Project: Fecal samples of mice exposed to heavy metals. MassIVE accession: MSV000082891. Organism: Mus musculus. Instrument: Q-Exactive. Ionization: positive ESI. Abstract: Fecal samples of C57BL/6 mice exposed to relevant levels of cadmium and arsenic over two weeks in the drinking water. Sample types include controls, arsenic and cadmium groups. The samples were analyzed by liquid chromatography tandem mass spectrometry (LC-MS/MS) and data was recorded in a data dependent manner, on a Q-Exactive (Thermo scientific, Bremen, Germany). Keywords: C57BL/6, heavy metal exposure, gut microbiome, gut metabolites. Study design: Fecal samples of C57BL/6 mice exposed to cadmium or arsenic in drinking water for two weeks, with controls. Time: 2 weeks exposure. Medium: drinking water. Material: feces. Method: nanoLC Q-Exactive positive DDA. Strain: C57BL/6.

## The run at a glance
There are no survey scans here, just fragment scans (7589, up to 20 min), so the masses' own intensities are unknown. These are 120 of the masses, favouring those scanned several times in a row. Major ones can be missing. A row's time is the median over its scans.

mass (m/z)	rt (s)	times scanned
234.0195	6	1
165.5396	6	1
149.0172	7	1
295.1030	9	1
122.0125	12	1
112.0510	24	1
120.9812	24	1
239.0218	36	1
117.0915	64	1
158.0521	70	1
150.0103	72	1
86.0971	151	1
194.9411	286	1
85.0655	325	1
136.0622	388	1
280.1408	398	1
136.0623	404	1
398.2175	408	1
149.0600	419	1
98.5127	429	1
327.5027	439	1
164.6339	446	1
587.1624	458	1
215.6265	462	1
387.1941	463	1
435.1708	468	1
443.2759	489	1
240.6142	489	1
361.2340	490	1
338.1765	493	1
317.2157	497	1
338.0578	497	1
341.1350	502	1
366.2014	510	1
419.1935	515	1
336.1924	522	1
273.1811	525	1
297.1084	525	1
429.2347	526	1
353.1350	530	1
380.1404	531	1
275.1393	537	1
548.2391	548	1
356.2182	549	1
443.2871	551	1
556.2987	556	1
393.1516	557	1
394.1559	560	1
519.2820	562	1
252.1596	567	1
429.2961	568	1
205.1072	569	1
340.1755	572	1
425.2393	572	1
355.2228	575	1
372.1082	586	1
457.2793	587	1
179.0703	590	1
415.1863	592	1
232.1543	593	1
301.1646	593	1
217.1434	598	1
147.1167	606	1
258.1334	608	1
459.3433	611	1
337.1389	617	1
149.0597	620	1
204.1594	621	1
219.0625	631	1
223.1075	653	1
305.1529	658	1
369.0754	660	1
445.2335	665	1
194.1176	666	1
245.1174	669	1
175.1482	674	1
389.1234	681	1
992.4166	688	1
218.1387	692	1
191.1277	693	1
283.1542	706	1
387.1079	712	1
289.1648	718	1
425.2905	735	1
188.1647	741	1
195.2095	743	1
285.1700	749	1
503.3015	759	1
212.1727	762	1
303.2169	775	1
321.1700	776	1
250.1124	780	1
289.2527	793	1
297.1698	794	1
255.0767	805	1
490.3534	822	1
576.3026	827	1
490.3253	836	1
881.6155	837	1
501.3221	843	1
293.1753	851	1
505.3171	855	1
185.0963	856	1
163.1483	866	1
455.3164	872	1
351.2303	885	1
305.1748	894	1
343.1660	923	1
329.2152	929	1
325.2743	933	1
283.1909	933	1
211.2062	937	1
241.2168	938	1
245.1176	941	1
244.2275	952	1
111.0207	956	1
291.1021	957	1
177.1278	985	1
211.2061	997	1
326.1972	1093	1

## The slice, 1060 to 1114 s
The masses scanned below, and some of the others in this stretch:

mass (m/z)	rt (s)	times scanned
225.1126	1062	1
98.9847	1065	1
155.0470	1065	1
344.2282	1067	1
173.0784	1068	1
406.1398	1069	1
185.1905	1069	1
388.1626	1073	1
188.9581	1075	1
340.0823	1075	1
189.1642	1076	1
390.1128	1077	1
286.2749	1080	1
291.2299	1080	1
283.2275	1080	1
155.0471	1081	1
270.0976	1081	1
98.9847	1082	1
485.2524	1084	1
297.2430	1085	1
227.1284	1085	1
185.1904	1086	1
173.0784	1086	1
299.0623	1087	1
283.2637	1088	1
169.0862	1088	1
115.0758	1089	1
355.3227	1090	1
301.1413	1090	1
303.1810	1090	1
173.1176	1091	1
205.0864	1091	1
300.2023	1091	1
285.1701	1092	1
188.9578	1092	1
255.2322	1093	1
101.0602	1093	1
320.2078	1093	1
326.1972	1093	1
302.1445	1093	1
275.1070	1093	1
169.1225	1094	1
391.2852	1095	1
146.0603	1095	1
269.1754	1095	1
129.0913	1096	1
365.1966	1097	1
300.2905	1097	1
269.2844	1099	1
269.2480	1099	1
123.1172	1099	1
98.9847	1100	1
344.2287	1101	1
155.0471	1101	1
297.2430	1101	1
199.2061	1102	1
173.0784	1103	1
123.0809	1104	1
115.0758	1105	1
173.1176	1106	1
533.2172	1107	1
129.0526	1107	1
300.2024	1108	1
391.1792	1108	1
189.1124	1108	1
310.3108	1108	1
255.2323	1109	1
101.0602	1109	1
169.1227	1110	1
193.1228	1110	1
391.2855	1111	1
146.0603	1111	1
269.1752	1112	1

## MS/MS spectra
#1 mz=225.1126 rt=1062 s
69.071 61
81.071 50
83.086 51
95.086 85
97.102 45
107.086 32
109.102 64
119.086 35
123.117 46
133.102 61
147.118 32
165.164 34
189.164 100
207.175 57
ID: Likely formula C12H16O4 ([M+H]+, ion C12H17O4+).
Peak formulas, by exact mass:
- 147.118 C11H15+ loss of CH2O4
- 133.102 C10H13+ loss of C2H4O4
- 123.117 C9H15+ loss of C3H2O4
- 119.086 C9H11+ loss of C3H6O4
- 109.102 C8H13+ loss of C4H4O4
- 107.086 C8H11+ loss of C4H6O4
- 97.102 C7H13+ loss of C5H4O4
- 95.086 C7H11+ loss of C5H6O4
- 83.086 C6H11+ loss of C6H6O4
- 81.071 C6H9+ loss of C6H8O4
- 69.071 C5H9+ loss of C7H8O4

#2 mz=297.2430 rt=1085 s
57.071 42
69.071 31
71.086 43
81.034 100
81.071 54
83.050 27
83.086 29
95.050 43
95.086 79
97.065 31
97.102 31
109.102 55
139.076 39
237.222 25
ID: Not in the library, but it fragments like FA 16:1 offset by +42.0106 = +C2H2O. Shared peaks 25, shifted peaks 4. Ion C18H33O3+, neutral C18H32O3. Treat the relationship as a lead only.
Peak formulas, by exact mass:
- 237.222 C16H29O+ loss of C2H4O2
- 139.076 C8H11O2+ loss of C10H22O
- 109.102 C8H13+ loss of C10H20O3
- 97.102 C7H13+
- 97.065 C6H9O+
- 95.086 C7H11+
- 95.050 C6H7O+
- 83.086 C6H11+
- 83.050 C5H7O+
- 81.071 C6H9+
- 71.086 C5H11+
- 69.071 C5H9+
- 57.071 C4H9+

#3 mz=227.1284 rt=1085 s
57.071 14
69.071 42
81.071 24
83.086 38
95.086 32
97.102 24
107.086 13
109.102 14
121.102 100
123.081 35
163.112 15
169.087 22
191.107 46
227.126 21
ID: Likely formula C12H18O4 ([M+H]+, ion C12H19O4+).
Candidates for C12H18O4 [M+H]+, with the chance of each:
- bis(prop-2-enyl) hexanedioate, C=CCOC(=O)CCCCC(=O)OCC=C: 0.36
- bis(prop-2-enyl) 2-propylpropanedioate, C=CCOC(=O)C(CCC)C(=O)OCC=C: 0.06
- [(2E,6E)-8-acetyloxyocta-2,6-dienyl] acetate, CC(=O)OCC=CCCC=CCOC(C)=O: 0.06
- other: 0.52
Peak formulas, by exact mass:
- 227.126 C12H19O4+ (precursor)
- 191.107 C12H15O2+ loss of 2 H2O
- 169.087 C9H13O3+ loss of C3H6O
- 163.112 C11H15O+ loss of CH2O2 + H2O
- 123.081 C8H11O+ loss of C4H8O3
- 121.102 C9H13+ loss of C3H6O4
- 109.102 C8H13+ loss of C4H6O4
- 107.086 C8H11+ loss of C4H8O4
- 97.102 C7H13+ loss of C5H6O4
- 95.086 C7H11+ loss of C5H8O4
- 83.086 C6H11+ loss of C6H8O4
- 81.071 C6H9+ loss of C6H10O4
- 69.071 C5H9+ loss of C7H10O4
- 57.071 C4H9+ loss of C8H10O4

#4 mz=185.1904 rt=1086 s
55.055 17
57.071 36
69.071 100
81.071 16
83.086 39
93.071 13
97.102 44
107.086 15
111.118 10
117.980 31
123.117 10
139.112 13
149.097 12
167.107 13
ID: Likely formula C12H24O ([M+H]+, ion C12H25O+).
Peak formulas, by exact mass:
- 123.117 C9H15+
- 111.118 C8H15+ loss of C4H10O
- 97.102 C7H13+ loss of C5H12O
- 83.086 C6H11+ loss of C6H14O
- 81.071 C6H9+
- 69.071 C5H9+ loss of C7H16O
- 57.071 C4H9+ loss of C8H16O
- 55.055 C4H7+ loss of C8H18O

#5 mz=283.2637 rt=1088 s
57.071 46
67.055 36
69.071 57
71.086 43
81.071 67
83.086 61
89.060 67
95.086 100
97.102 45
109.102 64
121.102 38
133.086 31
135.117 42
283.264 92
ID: The ion is C18H35O2+.
Peak formulas, by exact mass:
- 283.264 C18H35O2+ (precursor)
- 135.117 C10H15+
- 121.102 C9H13+
- 109.102 C8H13+ loss of C10H22O2
- 97.102 C7H13+ loss of C11H22O2
- 95.086 C7H11+ loss of C11H24O2
- 83.086 C6H11+
- 81.071 C6H9+
- 71.086 C5H11+
- 69.071 C5H9+
- 67.055 C5H7+
- 57.071 C4H9+

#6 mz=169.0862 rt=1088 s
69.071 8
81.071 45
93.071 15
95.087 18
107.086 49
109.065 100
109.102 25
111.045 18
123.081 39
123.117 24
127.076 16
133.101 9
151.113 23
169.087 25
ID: The ion is C9H13O3+.
Peak formulas, by exact mass:
- 169.087 C9H13O3+ (precursor)
- 127.076 C7H11O2+ loss of C2H2O
- 123.081 C8H11O+ loss of CH2O2
- 111.045 C6H7O2+ loss of C3H6O
- 109.065 C7H9O+ loss of C2H4O2
- 107.086 C8H11+ loss of CH2O3
- 95.087 C7H11+ loss of C2H2O3
- 93.071 C7H9+ loss of C2H4O3
- 81.071 C6H9+ loss of C3H4O3
- 69.071 C5H9+ loss of C4H4O3

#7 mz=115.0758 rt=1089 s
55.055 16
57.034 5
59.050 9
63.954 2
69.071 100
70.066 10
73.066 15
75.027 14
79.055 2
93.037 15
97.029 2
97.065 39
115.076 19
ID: Likely formula C6H10O2 ([M+H]+, ion C6H11O2+).
Candidates for C6H10O2 [M+H]+, with the chance of each:
- hex-4-enoic acid, CC=CCCC(=O)O: 0.07
- 4-methyl-4-pentenoic acid, C=C(C)CCC(=O)O: 0.05
- Hexane-2,5-dione, CC(=O)CCC(C)=O: 0.05
- other: 0.83
Peak formulas, by exact mass:
- 115.076 C6H11O2+ (precursor)
- 97.065 C6H9O+ loss of H2O
- 73.066 C4H9O+ loss of C2H2O
- 69.071 C5H9+ loss of CH2O2
- 59.050 C3H7O+ loss of C3H4O
- 57.034 C3H5O+ loss of C3H6O
- 55.055 C4H7+ loss of C2H4O2

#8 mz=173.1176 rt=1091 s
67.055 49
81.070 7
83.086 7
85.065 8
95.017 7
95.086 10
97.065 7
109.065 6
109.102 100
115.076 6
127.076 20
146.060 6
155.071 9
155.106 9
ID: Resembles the [M+H]+ spectrum of FA 9:2 (m/z 155.1067); the precursor differs by +H2O. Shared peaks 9, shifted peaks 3. Ion formula C9H17O3+. The formula is firmer than the structure.
Peak formulas, by exact mass:
- 127.076 C7H11O2+ loss of C2H6O
- 115.076 C6H11O2+ loss of C3H6O
- 109.102 C8H13+ loss of CH2O2 + H2O
- 109.065 C7H9O+
- 97.065 C6H9O+ loss of C3H8O2
- 95.086 C7H11+ loss of C2H6O3
- 85.065 C5H9O+ loss of C4H8O2
- 83.086 C6H11+ loss of C3H6O3
- 81.070 C6H9+ loss of C3H8O3
- 67.055 C5H7+ loss of C4H10O3

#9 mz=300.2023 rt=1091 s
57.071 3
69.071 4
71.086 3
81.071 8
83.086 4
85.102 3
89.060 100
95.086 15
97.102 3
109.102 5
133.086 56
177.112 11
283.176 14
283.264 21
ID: Best structure, with high confidence: Hexaethylene glycol, OCCOCCOCCOCCOCCOCCO (C12H26O7, [M+NH4]+).
Candidates for C12H26O7 [M+NH4]+, with the chance of each:
- Hexaethylene glycol, OCCOCCOCCOCCOCCOCCO: 0.90
- other: 0.10
Peak formulas, by exact mass:
- 283.176 C12H27O7+ loss of NH3
- 133.086 C6H13O3+
- 109.102 C8H13+
- 95.086 C7H11+
- 89.060 C4H9O2+
- 81.071 C6H9+
- 69.071 C5H9+

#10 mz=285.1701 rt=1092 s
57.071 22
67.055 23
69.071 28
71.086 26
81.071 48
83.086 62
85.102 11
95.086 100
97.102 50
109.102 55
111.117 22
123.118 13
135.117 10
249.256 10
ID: The ion is C15H25O5+. This ion alone may not settle the call.
Peak formulas, by exact mass:
- 135.117 C10H15+ loss of C5H10O5
- 123.118 C9H15+ loss of C6H10O5
- 111.117 C8H15+ loss of C7H10O5
- 109.102 C8H13+ loss of C7H12O5
- 97.102 C7H13+ loss of C8H12O5
- 95.086 C7H11+ loss of C8H14O5
- 85.102 C6H13+
- 83.086 C6H11+
- 81.071 C6H9+
- 71.086 C5H11+
- 69.071 C5H9+
- 67.055 C5H7+
- 57.071 C4H9+

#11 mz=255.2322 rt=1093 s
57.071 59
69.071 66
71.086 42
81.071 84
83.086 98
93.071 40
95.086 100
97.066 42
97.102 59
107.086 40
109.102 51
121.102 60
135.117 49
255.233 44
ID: The ion is C16H31O2+.
Peak formulas, by exact mass:
- 255.233 C16H31O2+ (precursor)
- 135.117 C10H15+
- 121.102 C9H13+
- 109.102 C8H13+ loss of C8H18O2
- 107.086 C8H11+
- 97.102 C7H13+ loss of C9H18O2
- 97.066 C6H9O+ loss of C10H22O
- 95.086 C7H11+ loss of C9H20O2
- 93.071 C7H9+
- 83.086 C6H11+ loss of C10H20O2
- 81.071 C6H9+ loss of C10H22O2
- 71.086 C5H11+ loss of C11H20O2
- 69.071 C5H9+ loss of C11H22O2
- 57.071 C4H9+ loss of C12H22O2

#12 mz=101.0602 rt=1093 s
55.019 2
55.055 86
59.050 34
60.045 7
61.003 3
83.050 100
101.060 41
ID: The ion is C5H9O2+. Likely class: Lactones. Possibly formed in the source.
Peak formulas, by exact mass:
- 101.060 C5H9O2+ (precursor)
- 83.050 C5H7O+ loss of H2O
- 59.050 C3H7O+ loss of C2H2O
- 55.055 C4H7+ loss of CH2O2

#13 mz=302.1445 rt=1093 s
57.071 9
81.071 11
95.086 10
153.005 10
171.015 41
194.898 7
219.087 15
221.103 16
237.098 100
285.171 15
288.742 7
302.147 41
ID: Fragments with one fitting formula: 95.086 C7H11+, 81.071 C6H9+, 57.071 C4H9+. Formula: undetermined. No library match.

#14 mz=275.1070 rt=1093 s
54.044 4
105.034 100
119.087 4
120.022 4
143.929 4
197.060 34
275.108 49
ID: Likely formula C19H14O2 ([M+H]+, ion C19H15O2+).
Candidates for C19H14O2 [M+H]+, with the chance of each:
- [4-(4-hydroxyphenyl)phenyl]-phenylmethanone, O=C(c1ccccc1)c1ccc(-c2ccc(O)cc2)cc1: 0.42
- O=C(c1ccccc1)c1ccc(-c2ccccc2)c(O)c1 (in silico): 0.03
- (4-hydroxy-3-phenylphenyl)-phenylmethanone, O=C(c1ccccc1)c1ccc(O)c(-c2ccccc2)c1: 0.03
- other: 0.52
Peak formulas, by exact mass:
- 275.108 C19H15O2+ (precursor)
- 197.060 C13H9O2+ loss of C6H6
- 105.034 C7H5O+ loss of C12H10O

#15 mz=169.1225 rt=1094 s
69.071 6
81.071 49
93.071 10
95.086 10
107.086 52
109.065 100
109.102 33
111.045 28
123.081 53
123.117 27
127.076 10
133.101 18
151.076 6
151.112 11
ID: The ion is C10H17O2+.
Peak formulas, by exact mass:
- 151.112 C10H15O+ loss of H2O
- 133.101 C10H13+ loss of 2 H2O
- 127.076 C7H11O2+ loss of C3H6
- 123.117 C9H15+ loss of CH2O2
- 123.081 C8H11O+ loss of C2H6O
- 111.045 C6H7O2+ loss of C4H10
- 109.102 C8H13+ loss of C2H4O2
- 109.065 C7H9O+ loss of C3H8O
- 107.086 C8H11+ loss of C2H6O2
- 95.086 C7H11+ loss of C3H6O2
- 93.071 C7H9+ loss of C3H8O2
- 81.071 C6H9+ loss of C4H8O2
- 69.071 C5H9+ loss of C5H8O2

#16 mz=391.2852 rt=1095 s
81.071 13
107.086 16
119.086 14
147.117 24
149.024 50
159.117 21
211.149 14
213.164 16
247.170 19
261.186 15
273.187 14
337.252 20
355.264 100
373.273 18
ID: The ion is C24H39O4+. Likely class: Steroids and steroid derivatives.
Peak formulas, by exact mass:
- 355.264 C24H35O2+ loss of 2 H2O
- 273.187 C18H25O2+ loss of C6H14O2
- 261.186 C17H25O2+ loss of C7H14O2
- 247.170 C16H23O2+ loss of C8H16O2
- 213.164 C16H21+ loss of C8H18O4
- 211.149 C16H19+
- 159.117 C12H15+
- 149.024 C8H5O3+
- 147.117 C11H15+
- 119.086 C9H11+
- 107.086 C8H11+
- 81.071 C6H9+

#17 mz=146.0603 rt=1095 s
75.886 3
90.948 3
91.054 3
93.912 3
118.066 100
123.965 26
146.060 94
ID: The ion is C9H8NO+.
Peak formulas, by exact mass:
- 146.060 C9H8NO+ (precursor)
- 118.066 C8H8N+ loss of CO

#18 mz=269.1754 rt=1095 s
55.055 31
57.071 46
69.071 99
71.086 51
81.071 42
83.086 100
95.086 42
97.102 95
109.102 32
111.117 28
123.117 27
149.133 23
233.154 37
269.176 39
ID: The ion is C15H25O4+.
Peak formulas, by exact mass:
- 269.176 C15H25O4+ (precursor)
- 233.154 C15H21O2+ loss of 2 H2O
- 149.133 C11H17+ loss of C4H8O4
- 123.117 C9H15+ loss of C6H10O4
- 111.117 C8H15+ loss of C7H10O4
- 109.102 C8H13+ loss of C7H12O4
- 97.102 C7H13+ loss of C8H12O4
- 95.086 C7H11+ loss of C8H14O4
- 83.086 C6H11+ loss of C9H14O4
- 81.071 C6H9+ loss of C9H16O4
- 71.086 C5H11+ loss of C10H14O4
- 69.071 C5H9+
- 57.071 C4H9+
- 55.055 C4H7+

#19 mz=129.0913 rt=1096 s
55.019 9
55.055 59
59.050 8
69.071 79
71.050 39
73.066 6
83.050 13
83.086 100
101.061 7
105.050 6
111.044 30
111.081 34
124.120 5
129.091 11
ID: Likely formula C7H12O2 ([M+H]+, ion C7H13O2+).
Peak formulas, by exact mass:
- 129.091 C7H13O2+ (precursor)
- 111.081 C7H11O+ loss of H2O
- 101.061 C5H9O2+ loss of C2H4
- 83.086 C6H11+ loss of CH2O2
- 83.050 C5H7O+ loss of C2H6O
- 73.066 C4H9O+ loss of C3H4O
- 71.050 C4H7O+ loss of C3H6O
- 69.071 C5H9+ loss of C2H4O2
- 59.050 C3H7O+ loss of C4H6O
- 55.055 C4H7+ loss of C3H6O2
- 55.019 C3H3O+ loss of C4H10O

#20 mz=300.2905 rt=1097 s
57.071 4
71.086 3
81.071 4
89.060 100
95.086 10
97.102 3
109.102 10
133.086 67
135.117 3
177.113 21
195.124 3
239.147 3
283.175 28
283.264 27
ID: The ion is C18H38NO2+.
Peak formulas, by exact mass:
- 283.264 C18H35O2+ loss of NH3
- 109.102 C8H13+
- 95.086 C7H11+
- 57.071 C4H9+

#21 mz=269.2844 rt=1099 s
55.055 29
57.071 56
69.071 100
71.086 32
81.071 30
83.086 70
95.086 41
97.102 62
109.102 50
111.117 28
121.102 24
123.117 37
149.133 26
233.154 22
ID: Likely formula C18H36O ([M+H]+, ion C18H37O+).
Peak formulas, by exact mass:
- 123.117 C9H15+
- 111.117 C8H15+ loss of C10H22O
- 109.102 C8H13+
- 97.102 C7H13+ loss of C11H24O
- 95.086 C7H11+
- 83.086 C6H11+ loss of C12H26O
- 81.071 C6H9+
- 71.086 C5H11+ loss of C13H26O
- 69.071 C5H9+
- 57.071 C4H9+
- 55.055 C4H7+

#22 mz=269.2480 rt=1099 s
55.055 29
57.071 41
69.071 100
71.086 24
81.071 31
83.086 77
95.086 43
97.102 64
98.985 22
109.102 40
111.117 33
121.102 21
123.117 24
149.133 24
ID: The ion is C17H33O2+.
Peak formulas, by exact mass:
- 123.117 C9H15+ loss of C8H18O2
- 121.102 C9H13+
- 111.117 C8H15+ loss of C9H18O2
- 109.102 C8H13+ loss of C9H20O2
- 97.102 C7H13+ loss of C10H20O2
- 95.086 C7H11+ loss of C10H22O2
- 83.086 C6H11+ loss of C11H22O2
- 81.071 C6H9+ loss of C11H24O2
- 71.086 C5H11+ loss of C12H22O2
- 69.071 C5H9+
- 57.071 C4H9+
- 55.055 C4H7+

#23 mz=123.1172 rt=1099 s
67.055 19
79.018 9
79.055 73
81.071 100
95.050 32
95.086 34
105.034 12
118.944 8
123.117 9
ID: The ion is C9H15+.
Peak formulas, by exact mass:
- 123.117 C9H15+ (precursor)
- 95.086 C7H11+ loss of C2H4
- 81.071 C6H9+ loss of C3H6
- 79.055 C6H7+ loss of C3H8
- 67.055 C5H7+ loss of C4H8

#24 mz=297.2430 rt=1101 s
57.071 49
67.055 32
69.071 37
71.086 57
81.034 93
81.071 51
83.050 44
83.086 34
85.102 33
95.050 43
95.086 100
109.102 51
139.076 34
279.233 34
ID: The ion is C18H33O3+.
Peak formulas, by exact mass:
- 279.233 C18H31O2+ loss of H2O
- 139.076 C8H11O2+ loss of C10H22O
- 109.102 C8H13+ loss of C10H20O3
- 95.086 C7H11+
- 95.050 C6H7O+
- 85.102 C6H13+
- 83.086 C6H11+
- 83.050 C5H7O+
- 81.071 C6H9+
- 81.034 C5H5O+
- 71.086 C5H11+
- 69.071 C5H9+
- 67.055 C5H7+
- 57.071 C4H9+

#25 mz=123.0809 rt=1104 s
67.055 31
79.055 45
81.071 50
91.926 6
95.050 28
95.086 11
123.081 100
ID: Likely formula C8H10O ([M+H]+, ion C8H11O+).
Candidates for C8H10O [M+H]+, with the chance of each:
- 4-Ethylphenol, CCc1ccc(O)cc1: 0.07
- 1-Phenylethanol, CC(O)c1ccccc1: 0.07
- 2-Ethylphenol, CCc1ccccc1O: 0.04
- 2-Methylbenzyl alcohol, Cc1ccccc1CO: 0.03
- other: 0.79
Peak formulas, by exact mass:
- 123.081 C8H11O+ (precursor)
- 95.086 C7H11+ loss of CO
- 95.050 C6H7O+ loss of C2H4
- 81.071 C6H9+ loss of C2H2O
- 79.055 C6H7+ loss of C2H4O
- 67.055 C5H7+ loss of C3H4O

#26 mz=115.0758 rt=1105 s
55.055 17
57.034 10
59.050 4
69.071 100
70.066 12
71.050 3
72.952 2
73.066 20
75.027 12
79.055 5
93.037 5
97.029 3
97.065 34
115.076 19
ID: C6H11O2+ fits the precursor's mass; [M+H]+ of C6H10O2. Structure not assigned.
Peak formulas, by exact mass:
- 115.076 C6H11O2+ (precursor)
- 97.065 C6H9O+ loss of H2O
- 79.055 C6H7+ loss of 2 H2O
- 73.066 C4H9O+ loss of C2H2O
- 69.071 C5H9+ loss of CH2O2
- 57.034 C3H5O+ loss of C3H6O
- 55.055 C4H7+ loss of C2H4O2

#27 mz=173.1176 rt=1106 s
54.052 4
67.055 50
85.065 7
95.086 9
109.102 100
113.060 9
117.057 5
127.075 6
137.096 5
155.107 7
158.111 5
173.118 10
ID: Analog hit: FA 9:2 | [M+H]+ | delta +18.0106 | +H2O. (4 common, 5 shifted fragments) Ion formula C9H17O3+. Probably water added: a hydrated form, or a less dehydrated ion of the same compound; the site is not known. The scaffold is a hypothesis.
Peak formulas, by exact mass:
- 173.118 C9H17O3+ (precursor)
- 155.107 C9H15O2+ loss of H2O
- 137.096 C9H13O+ loss of 2 H2O
- 127.075 C7H11O2+ loss of C2H6O
- 113.060 C6H9O2+ loss of C3H8O
- 109.102 C8H13+ loss of CH2O2 + H2O
- 95.086 C7H11+ loss of C2H6O3
- 85.065 C5H9O+ loss of C4H8O2
- 67.055 C5H7+ loss of C4H10O3

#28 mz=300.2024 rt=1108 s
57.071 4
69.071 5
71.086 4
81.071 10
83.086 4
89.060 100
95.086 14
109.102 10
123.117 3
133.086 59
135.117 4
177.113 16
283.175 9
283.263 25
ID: Best structure, with high confidence: Hexaethylene glycol, OCCOCCOCCOCCOCCOCCO (C12H26O7, [M+NH4]+). Likely class: Organooxygen compounds.
Candidates for C12H26O7 [M+NH4]+, with the chance of each:
- Hexaethylene glycol, OCCOCCOCCOCCOCCOCCO: 0.90
- other: 0.10
Peak formulas, by exact mass:
- 283.175 C12H27O7+ loss of NH3
- 133.086 C6H13O3+
- 109.102 C8H13+
- 95.086 C7H11+
- 89.060 C4H9O2+
- 83.086 C6H11+
- 81.071 C6H9+
- 69.071 C5H9+
- 57.071 C4H9+

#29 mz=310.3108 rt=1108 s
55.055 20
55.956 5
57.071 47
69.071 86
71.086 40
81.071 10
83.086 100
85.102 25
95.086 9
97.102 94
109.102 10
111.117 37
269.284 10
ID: The ion is C20H40NO+.
Peak formulas, by exact mass:
- 269.284 C18H37O+ loss of C2H3N
- 111.117 C8H15+ loss of C12H25NO
- 109.102 C8H13+
- 97.102 C7H13+
- 95.086 C7H11+
- 85.102 C6H13+
- 83.086 C6H11+
- 81.071 C6H9+
- 71.086 C5H11+
- 69.071 C5H9+
- 57.071 C4H9+
- 55.055 C4H7+

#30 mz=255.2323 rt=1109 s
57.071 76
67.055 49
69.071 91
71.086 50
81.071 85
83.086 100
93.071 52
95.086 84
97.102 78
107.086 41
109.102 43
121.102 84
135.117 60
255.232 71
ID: The ion is C16H31O2+.
Peak formulas, by exact mass:
- 255.232 C16H31O2+ (precursor)
- 135.117 C10H15+
- 121.102 C9H13+
- 109.102 C8H13+ loss of C8H18O2
- 107.086 C8H11+
- 97.102 C7H13+ loss of C9H18O2
- 95.086 C7H11+ loss of C9H20O2
- 93.071 C7H9+
- 83.086 C6H11+ loss of C10H20O2
- 81.071 C6H9+ loss of C10H22O2
- 71.086 C5H11+ loss of C11H20O2
- 69.071 C5H9+ loss of C11H22O2
- 67.055 C5H7+ loss of C11H24O2
- 57.071 C4H9+ loss of C12H22O2

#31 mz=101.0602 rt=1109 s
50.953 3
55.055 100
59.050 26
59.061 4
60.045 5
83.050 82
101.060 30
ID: The ion is C5H9O2+. Likely class: Lactones.
Peak formulas, by exact mass:
- 101.060 C5H9O2+ (precursor)
- 83.050 C5H7O+ loss of H2O
- 59.050 C3H7O+ loss of C2H2O
- 55.055 C4H7+ loss of CH2O2

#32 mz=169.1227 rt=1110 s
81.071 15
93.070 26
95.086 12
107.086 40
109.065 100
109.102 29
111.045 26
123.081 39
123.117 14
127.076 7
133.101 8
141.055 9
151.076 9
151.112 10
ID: The ion is C10H17O2+.
Peak formulas, by exact mass:
- 151.112 C10H15O+ loss of H2O
- 133.101 C10H13+ loss of 2 H2O
- 127.076 C7H11O2+ loss of C3H6
- 123.117 C9H15+ loss of CH2O2
- 123.081 C8H11O+ loss of C2H6O
- 111.045 C6H7O2+ loss of C4H10
- 109.102 C8H13+ loss of C2H4O2
- 109.065 C7H9O+ loss of C3H8O
- 107.086 C8H11+ loss of C2H6O2
- 95.086 C7H11+ loss of C3H6O2
- 93.070 C7H9+ loss of C3H8O2
- 81.071 C6H9+ loss of C4H8O2

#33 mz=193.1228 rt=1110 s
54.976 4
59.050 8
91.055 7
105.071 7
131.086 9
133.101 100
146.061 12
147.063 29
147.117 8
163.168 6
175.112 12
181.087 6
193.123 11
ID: The ion is C12H17O2+.
Peak formulas, by exact mass:
- 193.123 C12H17O2+ (precursor)
- 175.112 C12H15O+ loss of H2O
- 147.117 C11H15+ loss of CH2O2
- 133.101 C10H13+ loss of C2H4O2
- 131.086 C10H11+ loss of C2H6O2
- 105.071 C8H9+ loss of C4H8O2
- 91.055 C7H7+ loss of C5H10O2
- 59.050 C3H7O+ loss of C9H10O

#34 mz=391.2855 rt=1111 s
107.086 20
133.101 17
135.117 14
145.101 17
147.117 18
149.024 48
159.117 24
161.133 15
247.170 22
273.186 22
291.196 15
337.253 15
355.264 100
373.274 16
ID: The ion is C24H39O4+. Likely class: Steroids and steroid derivatives.
Peak formulas, by exact mass:
- 373.274 C24H37O3+ loss of H2O
- 355.264 C24H35O2+ loss of 2 H2O
- 337.253 C24H33O+ loss of 3 H2O
- 291.196 C18H27O3+ loss of C6H12O
- 273.186 C18H25O2+ loss of C6H14O2
- 247.170 C16H23O2+ loss of C8H16O2
- 161.133 C12H17+
- 159.117 C12H15+
- 149.024 C8H5O3+
- 147.117 C11H15+
- 145.101 C11H13+
- 135.117 C10H15+
- 133.101 C10H13+
- 107.086 C8H11+

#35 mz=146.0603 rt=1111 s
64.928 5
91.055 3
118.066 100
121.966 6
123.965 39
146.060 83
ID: The ion is C9H8NO+.
Peak formulas, by exact mass:
- 146.060 C9H8NO+ (precursor)
- 118.066 C8H8N+ loss of CO

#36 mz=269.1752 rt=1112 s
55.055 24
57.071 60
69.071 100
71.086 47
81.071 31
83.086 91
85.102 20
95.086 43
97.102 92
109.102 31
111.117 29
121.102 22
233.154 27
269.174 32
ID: The ion is C15H25O4+.
Peak formulas, by exact mass:
- 269.174 C15H25O4+ (precursor)
- 233.154 C15H21O2+ loss of 2 H2O
- 121.102 C9H13+ loss of C6H12O4
- 111.117 C8H15+ loss of C7H10O4
- 109.102 C8H13+ loss of C7H12O4
- 97.102 C7H13+ loss of C8H12O4
- 95.086 C7H11+ loss of C8H14O4
- 85.102 C6H13+ loss of C9H12O4
- 83.086 C6H11+ loss of C9H14O4
- 81.071 C6H9+ loss of C9H16O4
- 71.086 C5H11+ loss of C10H14O4
- 69.071 C5H9+
- 57.071 C4H9+
- 55.055 C4H7+

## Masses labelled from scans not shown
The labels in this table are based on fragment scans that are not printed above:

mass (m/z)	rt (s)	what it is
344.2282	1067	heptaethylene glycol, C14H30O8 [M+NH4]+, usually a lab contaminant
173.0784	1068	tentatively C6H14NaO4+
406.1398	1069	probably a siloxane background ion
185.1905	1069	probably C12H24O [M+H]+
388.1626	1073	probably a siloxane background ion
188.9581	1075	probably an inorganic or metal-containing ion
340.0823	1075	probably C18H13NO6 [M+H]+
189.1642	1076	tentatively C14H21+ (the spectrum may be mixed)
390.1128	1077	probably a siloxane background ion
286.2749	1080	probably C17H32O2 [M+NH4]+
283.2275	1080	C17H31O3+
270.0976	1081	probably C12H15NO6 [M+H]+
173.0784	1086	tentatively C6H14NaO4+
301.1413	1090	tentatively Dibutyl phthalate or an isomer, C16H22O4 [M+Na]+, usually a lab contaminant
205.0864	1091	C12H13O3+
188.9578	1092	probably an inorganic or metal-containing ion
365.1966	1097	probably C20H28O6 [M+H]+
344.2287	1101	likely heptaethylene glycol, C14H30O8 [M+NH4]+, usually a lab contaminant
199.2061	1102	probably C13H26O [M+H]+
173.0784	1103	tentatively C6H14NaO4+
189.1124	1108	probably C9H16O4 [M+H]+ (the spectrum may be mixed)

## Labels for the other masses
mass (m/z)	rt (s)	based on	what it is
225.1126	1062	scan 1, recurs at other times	probably C12H16O4 [M+H]+ (perhaps background, or a peak's tail)
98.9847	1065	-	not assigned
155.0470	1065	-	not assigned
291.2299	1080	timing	probably [M+Na]+ of the molecule that gives 286.2749 (C17H32O2)
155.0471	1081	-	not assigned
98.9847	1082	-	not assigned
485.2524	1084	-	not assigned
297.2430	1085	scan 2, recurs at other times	C18H33O3+ (perhaps background, or a peak's tail)
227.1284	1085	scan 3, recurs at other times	probably C12H18O4 [M+H]+ (perhaps background, or a peak's tail)
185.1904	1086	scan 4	probably C12H24O [M+H]+
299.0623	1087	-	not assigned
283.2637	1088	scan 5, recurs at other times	C18H35O2+ (perhaps background, or a peak's tail)
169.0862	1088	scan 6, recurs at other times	C9H13O3+ (perhaps background, or a peak's tail)
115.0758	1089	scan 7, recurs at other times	probably C6H10O2 [M+H]+ (perhaps background, or a peak's tail)
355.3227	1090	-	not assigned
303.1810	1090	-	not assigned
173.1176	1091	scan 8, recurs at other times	C9H17O3+ (perhaps background, or a peak's tail)
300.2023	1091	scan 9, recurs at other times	Hexaethylene glycol, C12H26O7 [M+NH4]+, usually a lab contaminant (perhaps background, or a peak's tail)
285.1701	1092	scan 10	probably C15H25O5+
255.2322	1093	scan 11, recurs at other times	C16H31O2+ (perhaps background, or a peak's tail)
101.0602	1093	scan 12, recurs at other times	C5H9O2+ (perhaps background, or a peak's tail)
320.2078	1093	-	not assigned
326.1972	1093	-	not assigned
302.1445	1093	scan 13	not assigned
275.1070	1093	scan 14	probably C19H14O2 [M+H]+
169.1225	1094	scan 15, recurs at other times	C10H17O2+ (perhaps background, or a peak's tail)
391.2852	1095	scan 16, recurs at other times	C24H39O4+ (perhaps background, or a peak's tail)
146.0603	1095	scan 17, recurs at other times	C9H8NO+ (perhaps background, or a peak's tail)
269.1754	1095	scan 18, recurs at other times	C15H25O4+ (perhaps background, or a peak's tail)
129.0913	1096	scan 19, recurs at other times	probably C7H12O2 [M+H]+ (perhaps background, or a peak's tail)
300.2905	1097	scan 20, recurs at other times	C18H38NO2+ (perhaps background, or a peak's tail)
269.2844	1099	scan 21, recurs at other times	probably C18H36O [M+H]+ (perhaps background, or a peak's tail)
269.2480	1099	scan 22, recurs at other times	C17H33O2+ (perhaps background, or a peak's tail)
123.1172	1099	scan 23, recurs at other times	C9H15+ (perhaps background, or a peak's tail)
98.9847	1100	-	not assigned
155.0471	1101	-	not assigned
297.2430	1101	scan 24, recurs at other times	C18H33O3+ (perhaps background, or a peak's tail)
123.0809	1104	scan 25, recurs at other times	probably C8H10O [M+H]+ (perhaps background, or a peak's tail)
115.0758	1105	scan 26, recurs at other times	probably C6H10O2 [M+H]+ (perhaps background, or a peak's tail)
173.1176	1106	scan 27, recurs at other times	C9H17O3+ (perhaps background, or a peak's tail)
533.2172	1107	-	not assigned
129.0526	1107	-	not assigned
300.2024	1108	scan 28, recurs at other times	Hexaethylene glycol, C12H26O7 [M+NH4]+, usually a lab contaminant (perhaps background, or a peak's tail)
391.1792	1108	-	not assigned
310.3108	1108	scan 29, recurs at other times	C20H40NO+ (perhaps background, or a peak's tail)
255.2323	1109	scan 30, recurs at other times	C16H31O2+ (perhaps background, or a peak's tail)
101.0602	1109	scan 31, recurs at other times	C5H9O2+ (perhaps background, or a peak's tail)
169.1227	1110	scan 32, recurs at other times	C10H17O2+ (perhaps background, or a peak's tail)
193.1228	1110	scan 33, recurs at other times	C12H17O2+ (perhaps background, or a peak's tail)
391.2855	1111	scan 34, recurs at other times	C24H39O4+ (perhaps background, or a peak's tail)
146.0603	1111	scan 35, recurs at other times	C9H8NO+ (perhaps background, or a peak's tail)
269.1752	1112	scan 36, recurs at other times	C15H25O4+ (perhaps background, or a peak's tail)

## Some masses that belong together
- At 1080 s, 2 masses probably come from one molecule, C17H32O2: 286.2749 [M+NH4]+ and 291.2299 [M+Na]+.